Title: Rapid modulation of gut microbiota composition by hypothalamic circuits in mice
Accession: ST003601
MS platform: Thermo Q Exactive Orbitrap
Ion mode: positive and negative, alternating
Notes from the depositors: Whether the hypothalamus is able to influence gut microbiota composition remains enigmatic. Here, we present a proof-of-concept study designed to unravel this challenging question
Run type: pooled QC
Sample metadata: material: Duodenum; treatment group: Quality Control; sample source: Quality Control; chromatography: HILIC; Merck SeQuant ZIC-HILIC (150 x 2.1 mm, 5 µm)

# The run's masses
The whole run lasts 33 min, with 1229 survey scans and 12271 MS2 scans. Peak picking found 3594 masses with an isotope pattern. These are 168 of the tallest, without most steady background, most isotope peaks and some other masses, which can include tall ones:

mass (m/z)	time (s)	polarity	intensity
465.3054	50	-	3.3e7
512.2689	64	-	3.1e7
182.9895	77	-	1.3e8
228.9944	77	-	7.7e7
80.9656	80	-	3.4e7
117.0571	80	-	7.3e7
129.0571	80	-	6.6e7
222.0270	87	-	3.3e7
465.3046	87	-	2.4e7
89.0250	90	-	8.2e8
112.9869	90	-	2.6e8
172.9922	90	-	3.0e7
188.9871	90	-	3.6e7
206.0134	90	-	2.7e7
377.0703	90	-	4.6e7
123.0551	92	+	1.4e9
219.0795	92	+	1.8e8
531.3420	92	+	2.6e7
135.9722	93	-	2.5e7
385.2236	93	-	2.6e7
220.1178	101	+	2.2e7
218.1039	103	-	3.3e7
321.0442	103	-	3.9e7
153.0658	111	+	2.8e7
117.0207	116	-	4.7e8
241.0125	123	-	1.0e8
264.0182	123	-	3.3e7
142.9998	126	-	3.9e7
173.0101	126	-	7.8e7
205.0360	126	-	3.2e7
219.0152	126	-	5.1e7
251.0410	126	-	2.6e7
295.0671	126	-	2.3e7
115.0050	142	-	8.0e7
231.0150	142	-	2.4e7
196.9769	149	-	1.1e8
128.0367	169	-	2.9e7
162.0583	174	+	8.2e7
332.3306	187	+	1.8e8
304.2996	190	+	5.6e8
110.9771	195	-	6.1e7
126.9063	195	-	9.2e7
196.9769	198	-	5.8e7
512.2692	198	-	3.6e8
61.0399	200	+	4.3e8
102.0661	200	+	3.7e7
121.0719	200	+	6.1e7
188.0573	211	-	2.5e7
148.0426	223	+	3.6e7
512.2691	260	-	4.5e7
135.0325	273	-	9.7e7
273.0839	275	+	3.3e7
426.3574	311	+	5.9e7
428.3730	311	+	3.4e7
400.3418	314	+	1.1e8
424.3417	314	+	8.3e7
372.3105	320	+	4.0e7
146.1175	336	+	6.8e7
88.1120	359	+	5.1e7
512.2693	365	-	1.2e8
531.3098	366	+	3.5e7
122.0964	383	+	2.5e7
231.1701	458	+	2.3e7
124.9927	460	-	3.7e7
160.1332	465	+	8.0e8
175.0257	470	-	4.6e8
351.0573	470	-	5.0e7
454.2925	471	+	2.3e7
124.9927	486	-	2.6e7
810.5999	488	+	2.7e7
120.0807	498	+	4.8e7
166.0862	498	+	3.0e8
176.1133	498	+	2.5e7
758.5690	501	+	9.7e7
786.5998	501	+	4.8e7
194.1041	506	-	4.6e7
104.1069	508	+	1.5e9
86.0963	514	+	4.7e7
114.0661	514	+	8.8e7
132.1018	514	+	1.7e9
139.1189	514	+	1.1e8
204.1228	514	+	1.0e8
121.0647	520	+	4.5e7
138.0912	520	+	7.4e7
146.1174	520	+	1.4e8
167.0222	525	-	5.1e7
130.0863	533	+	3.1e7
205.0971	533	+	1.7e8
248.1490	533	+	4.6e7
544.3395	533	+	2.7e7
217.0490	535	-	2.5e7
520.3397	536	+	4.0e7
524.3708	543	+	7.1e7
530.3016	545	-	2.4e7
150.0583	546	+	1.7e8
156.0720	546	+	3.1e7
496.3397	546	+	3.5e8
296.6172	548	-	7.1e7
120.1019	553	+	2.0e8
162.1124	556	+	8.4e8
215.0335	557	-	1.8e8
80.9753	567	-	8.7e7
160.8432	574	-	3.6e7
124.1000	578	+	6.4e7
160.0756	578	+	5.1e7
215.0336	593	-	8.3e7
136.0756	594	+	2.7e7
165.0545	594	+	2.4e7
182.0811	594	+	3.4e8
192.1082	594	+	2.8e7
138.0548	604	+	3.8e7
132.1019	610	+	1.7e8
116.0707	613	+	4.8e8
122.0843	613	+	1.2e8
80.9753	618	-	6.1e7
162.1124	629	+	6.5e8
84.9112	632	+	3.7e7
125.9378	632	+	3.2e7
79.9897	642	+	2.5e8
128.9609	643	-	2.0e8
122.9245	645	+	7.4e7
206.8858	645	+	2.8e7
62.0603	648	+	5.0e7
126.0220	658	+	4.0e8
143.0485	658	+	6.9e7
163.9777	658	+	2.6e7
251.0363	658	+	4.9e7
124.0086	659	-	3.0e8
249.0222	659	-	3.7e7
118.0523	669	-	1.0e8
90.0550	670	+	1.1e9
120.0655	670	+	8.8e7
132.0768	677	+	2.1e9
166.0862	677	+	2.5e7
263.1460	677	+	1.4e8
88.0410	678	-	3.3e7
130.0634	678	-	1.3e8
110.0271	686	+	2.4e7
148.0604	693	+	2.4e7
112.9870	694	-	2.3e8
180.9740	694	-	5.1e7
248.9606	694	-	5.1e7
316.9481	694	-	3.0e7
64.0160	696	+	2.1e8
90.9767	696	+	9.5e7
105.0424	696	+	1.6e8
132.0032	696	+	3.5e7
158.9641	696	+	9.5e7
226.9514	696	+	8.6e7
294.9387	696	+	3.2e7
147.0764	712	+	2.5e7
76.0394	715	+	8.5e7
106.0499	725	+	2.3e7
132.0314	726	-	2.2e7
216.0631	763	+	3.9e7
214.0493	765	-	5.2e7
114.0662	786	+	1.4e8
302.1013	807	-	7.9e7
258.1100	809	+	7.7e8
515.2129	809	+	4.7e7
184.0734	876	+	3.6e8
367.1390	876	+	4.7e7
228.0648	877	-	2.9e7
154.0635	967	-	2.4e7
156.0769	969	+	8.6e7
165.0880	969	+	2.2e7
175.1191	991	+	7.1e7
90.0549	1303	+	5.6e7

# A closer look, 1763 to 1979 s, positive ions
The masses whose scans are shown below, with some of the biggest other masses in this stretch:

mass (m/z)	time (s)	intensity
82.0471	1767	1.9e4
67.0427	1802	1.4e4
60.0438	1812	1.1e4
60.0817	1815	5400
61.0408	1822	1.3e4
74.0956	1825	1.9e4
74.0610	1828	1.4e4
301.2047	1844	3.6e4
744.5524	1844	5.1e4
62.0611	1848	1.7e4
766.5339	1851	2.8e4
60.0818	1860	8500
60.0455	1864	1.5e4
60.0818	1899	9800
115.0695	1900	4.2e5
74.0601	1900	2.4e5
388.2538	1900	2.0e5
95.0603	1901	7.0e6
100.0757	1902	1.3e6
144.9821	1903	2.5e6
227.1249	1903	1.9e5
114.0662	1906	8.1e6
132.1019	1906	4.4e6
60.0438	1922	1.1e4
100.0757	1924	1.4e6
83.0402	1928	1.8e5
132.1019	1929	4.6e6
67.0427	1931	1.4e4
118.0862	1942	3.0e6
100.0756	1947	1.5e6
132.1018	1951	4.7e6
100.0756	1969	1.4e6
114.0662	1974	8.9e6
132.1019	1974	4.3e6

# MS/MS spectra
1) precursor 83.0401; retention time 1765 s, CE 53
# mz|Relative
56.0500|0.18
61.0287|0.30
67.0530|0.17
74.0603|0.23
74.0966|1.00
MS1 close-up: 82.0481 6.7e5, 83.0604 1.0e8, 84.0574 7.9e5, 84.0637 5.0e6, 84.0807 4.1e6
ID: Unassigned. The spectrum may be mixed.

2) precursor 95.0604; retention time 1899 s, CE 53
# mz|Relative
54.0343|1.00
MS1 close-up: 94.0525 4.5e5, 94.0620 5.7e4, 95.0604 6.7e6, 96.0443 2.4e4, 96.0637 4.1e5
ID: Ion formula C5H7N2+; adduct and structure open.
Fragment ions:
  m/z 54.0343 C3H4N+ (C2H3N lost)

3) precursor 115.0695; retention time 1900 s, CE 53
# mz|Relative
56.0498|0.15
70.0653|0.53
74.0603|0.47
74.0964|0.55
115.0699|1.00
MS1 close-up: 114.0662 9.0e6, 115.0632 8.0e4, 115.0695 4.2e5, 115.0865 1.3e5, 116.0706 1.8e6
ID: Ion formula C4H8N3O+; adduct and structure open. The selected precursor is its M+1 isotope peak.

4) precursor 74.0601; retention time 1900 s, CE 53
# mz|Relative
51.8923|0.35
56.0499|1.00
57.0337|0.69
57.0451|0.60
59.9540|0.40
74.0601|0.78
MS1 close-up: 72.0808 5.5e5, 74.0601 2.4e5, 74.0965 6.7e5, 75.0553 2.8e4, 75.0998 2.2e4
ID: C3H8NO+; most likely C3H7NO as [M+H]+. No structure assigned. The spectrum may be mixed.
Fragment ions:
  m/z 56.0499 C3H6N+ (H2O lost)
  m/z 57.0337 C3H5O+ (NH3 lost)
  m/z 74.0601 precursor
Possible structures for C3H7NO [M+H]+ (probability):
  Aminoacetone, CC(=O)CN (0.30)
  none of these (0.70)

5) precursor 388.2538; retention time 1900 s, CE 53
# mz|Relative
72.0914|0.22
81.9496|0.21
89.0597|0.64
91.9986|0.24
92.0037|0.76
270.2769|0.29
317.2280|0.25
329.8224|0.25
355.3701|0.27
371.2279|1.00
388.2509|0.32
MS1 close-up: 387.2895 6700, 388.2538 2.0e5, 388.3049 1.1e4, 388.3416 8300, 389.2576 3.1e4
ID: Best ion formula, uncertain: C16H38NO9+. This scan alone may not settle the call.

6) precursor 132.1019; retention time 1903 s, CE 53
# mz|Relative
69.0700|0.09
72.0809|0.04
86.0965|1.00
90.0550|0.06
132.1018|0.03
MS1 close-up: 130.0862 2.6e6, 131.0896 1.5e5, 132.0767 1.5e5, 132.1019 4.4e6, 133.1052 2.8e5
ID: Tentatively Leucine, CC(C)CC(N)C(=O)O or a related isomer (C6H13NO2, [M+H]+). Likely class: Carboxylic acids and derivatives.
Fragment ions:
  m/z 69.0700 C5H9+ (CH5NO2 lost)
  m/z 86.0965 C5H12N+ (CH2O2 lost)
  m/z 90.0550 C3H8NO2+ (C3H6 lost)
  m/z 132.1018 precursor
Possible structures for C6H13NO2 [M+H]+ (probability):
  Leucine, CC(C)CC(N)C(=O)O (0.27)
  Isoleucine, CCC(C)C(N)C(=O)O (0.09)
  none of these (0.64)

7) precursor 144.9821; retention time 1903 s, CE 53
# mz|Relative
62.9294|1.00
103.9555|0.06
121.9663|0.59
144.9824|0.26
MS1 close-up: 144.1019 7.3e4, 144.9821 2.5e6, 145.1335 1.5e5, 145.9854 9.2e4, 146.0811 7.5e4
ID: Likely inorganic or metal-containing ion.

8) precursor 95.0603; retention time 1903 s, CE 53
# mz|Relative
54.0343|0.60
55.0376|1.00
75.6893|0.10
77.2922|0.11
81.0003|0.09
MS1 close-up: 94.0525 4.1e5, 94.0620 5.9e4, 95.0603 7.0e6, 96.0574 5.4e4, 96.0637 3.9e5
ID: Best ion formula, uncertain: C5H7N2+. Much of the strong signal is not assigned to this ion.

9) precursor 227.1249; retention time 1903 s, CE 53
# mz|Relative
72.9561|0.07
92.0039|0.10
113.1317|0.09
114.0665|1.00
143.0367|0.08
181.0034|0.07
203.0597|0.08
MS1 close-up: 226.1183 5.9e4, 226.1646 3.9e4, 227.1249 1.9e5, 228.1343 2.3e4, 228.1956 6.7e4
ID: Ion formula C8H15N6O2+; adduct and structure open. This scan alone may not settle the call.
Fragment ions:
  m/z 114.0665 C4H8N3O+

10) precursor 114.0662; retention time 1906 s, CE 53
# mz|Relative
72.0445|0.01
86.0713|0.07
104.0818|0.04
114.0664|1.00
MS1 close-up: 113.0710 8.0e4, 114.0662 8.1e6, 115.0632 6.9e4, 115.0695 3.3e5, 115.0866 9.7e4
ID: [M+H]+ of C4H7N3O, probably Creatinine, CN1CC(=O)NC1=N.
Fragment ions:
  m/z 72.0445 C3H6NO+ (CH2N2 lost)
  m/z 86.0713 C3H8N3+ (CO lost)
  m/z 114.0664 precursor
Possible structures (probability):
  Creatinine, CN1CC(=O)NC1=N as [M+H]+ (0.71)
  Creatine, CN(CC(=O)O)C(=N)N as [M+H-H2O]+ (0.05)
  none of these (0.24)

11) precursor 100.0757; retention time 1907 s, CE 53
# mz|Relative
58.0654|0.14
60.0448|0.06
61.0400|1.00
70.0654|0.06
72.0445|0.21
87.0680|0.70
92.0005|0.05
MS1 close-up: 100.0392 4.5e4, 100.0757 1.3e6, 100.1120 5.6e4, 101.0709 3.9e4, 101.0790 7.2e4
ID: Ion formula C5H10NO+; adduct and structure open.
Fragment ions:
  m/z 58.0654 C3H8N+ (C2H2O lost)
  m/z 60.0448 C2H6NO+ (C3H4 lost)
  m/z 70.0654 C4H8N+ (CH2O lost)
  m/z 72.0445 C3H6NO+ (C2H4 lost)

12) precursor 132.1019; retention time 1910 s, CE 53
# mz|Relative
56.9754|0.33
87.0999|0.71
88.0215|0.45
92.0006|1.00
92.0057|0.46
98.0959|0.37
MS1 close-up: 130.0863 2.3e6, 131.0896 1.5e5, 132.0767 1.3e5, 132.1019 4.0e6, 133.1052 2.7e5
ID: Ion formula C6H14NO2+; adduct and structure open. Much of the strong signal is not assigned to this ion.

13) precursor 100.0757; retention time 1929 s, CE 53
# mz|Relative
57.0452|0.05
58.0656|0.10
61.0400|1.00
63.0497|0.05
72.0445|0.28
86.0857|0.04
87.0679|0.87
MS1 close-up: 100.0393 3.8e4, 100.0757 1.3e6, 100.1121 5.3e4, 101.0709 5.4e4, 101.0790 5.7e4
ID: Ion formula C5H10NO+; adduct and structure open.
Fragment ions:
  m/z 58.0656 C3H8N+ (C2H2O lost)
  m/z 72.0445 C3H6NO+ (C2H4 lost)

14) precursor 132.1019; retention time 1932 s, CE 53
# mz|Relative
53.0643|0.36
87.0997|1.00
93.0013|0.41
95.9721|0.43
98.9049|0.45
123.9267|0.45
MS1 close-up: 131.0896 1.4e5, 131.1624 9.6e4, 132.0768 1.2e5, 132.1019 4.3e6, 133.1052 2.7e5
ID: Ion formula C6H14NO2+; adduct and structure open. Much of the strong signal is not assigned to this ion.

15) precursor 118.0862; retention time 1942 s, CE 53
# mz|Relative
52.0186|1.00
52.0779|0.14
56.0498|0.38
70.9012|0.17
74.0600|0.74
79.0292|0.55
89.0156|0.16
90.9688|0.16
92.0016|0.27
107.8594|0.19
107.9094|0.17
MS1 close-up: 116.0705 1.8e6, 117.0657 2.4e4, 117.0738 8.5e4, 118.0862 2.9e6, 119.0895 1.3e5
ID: Ion formula C5H12NO2+; adduct and structure open. This scan alone may not settle the call.
Fragment ions:
  m/z 52.0186 C3H2N+
  m/z 56.0498 C3H6N+ (C2H6O2 lost)
  m/z 74.0600 C3H8NO+ (C2H4O lost)

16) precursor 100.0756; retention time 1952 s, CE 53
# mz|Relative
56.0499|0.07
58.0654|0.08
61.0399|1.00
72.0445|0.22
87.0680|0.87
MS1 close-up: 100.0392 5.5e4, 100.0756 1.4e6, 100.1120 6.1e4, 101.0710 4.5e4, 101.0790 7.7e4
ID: Ion formula C5H10NO+; adduct and structure open.
Fragment ions:
  m/z 56.0499 C3H6N+ (C2H4O lost)
  m/z 58.0654 C3H8N+ (C2H2O lost)
  m/z 72.0445 C3H6NO+ (C2H4 lost)

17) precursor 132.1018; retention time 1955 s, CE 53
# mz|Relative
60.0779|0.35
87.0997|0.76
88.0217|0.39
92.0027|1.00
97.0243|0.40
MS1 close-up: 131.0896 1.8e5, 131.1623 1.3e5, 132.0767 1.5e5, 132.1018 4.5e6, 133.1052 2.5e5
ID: Best ion formula, uncertain: C6H14NO2+. Much of the strong signal is not assigned to this ion.

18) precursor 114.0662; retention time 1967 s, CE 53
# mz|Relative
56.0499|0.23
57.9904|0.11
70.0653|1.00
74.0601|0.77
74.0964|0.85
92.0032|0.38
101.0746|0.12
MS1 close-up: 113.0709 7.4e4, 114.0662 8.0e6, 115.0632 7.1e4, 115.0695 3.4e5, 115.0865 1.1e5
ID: Best ion formula, uncertain: C4H8N3O+. This scan alone may not settle the call.

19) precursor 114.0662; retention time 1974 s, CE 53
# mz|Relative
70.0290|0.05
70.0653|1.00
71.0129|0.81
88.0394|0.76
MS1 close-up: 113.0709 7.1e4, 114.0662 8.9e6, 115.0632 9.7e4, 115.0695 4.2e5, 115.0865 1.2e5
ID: C4H8N3O+; most likely C4H7N3O as [M+H]+. No structure assigned.

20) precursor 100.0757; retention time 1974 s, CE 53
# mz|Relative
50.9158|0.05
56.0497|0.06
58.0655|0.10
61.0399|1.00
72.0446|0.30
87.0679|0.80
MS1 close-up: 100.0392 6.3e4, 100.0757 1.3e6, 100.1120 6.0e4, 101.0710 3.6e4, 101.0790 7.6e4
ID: Ion formula C5H10NO+; adduct and structure open.
Fragment ions:
  m/z 56.0497 C3H6N+ (C2H4O lost)
  m/z 58.0655 C3H8N+ (C2H2O lost)
  m/z 72.0446 C3H6NO+ (C2H4 lost)

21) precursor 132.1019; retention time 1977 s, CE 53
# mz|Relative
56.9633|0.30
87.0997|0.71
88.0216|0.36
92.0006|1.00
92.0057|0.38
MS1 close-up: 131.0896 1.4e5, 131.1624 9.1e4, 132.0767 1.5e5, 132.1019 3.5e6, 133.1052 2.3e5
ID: Ion formula C6H14NO2+; adduct and structure open. Much of the strong signal is not assigned to this ion.

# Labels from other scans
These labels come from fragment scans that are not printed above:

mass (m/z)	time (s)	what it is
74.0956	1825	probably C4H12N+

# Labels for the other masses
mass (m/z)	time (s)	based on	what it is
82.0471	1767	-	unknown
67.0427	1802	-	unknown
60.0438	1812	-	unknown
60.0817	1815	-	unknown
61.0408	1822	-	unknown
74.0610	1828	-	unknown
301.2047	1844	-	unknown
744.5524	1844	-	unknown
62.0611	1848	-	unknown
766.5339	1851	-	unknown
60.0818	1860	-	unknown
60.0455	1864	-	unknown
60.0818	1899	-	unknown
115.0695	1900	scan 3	perhaps an isotope peak of C4H8N3O+
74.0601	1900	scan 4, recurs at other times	probably C3H7NO [M+H]+ (the spectrum may be mixed) (perhaps background, or a peak's tail)
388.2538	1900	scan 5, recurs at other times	tentatively C16H38NO9+ (perhaps background, or a peak's tail)
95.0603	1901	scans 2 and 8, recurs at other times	C5H7N2+ (perhaps background, or a peak's tail)
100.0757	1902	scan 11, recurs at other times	C5H10NO+ (perhaps background, or a peak's tail)
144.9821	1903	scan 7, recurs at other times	probably an inorganic or metal-containing ion (perhaps background, or a peak's tail)
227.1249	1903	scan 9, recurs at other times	probably C8H15N6O2+ (perhaps background, or a peak's tail)
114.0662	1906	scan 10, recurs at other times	likely Creatinine, C4H7N3O [M+H]+ (perhaps background, or a peak's tail)
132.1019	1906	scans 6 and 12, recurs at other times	tentatively Leucine or an isomer, C6H13NO2 [M+H]+ (perhaps background, or a peak's tail)
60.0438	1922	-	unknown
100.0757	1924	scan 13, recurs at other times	C5H10NO+ (perhaps background, or a peak's tail)
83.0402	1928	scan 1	unknown
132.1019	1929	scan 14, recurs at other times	probably C6H14NO2+ (the spectrum may be mixed) (perhaps background, or a peak's tail)
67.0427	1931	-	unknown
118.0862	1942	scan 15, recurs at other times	probably C5H12NO2+ (perhaps background, or a peak's tail)
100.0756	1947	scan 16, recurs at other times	C5H10NO+ (perhaps background, or a peak's tail)
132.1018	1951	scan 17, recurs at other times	tentatively C6H14NO2+ (the spectrum may be mixed) (perhaps background, or a peak's tail)
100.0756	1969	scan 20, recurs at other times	C5H10NO+ (perhaps background, or a peak's tail)
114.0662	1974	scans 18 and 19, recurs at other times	probably C4H7N3O [M+H]+ (perhaps background, or a peak's tail)
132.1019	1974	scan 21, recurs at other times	probably C6H14NO2+ (the spectrum may be mixed) (perhaps background, or a peak's tail)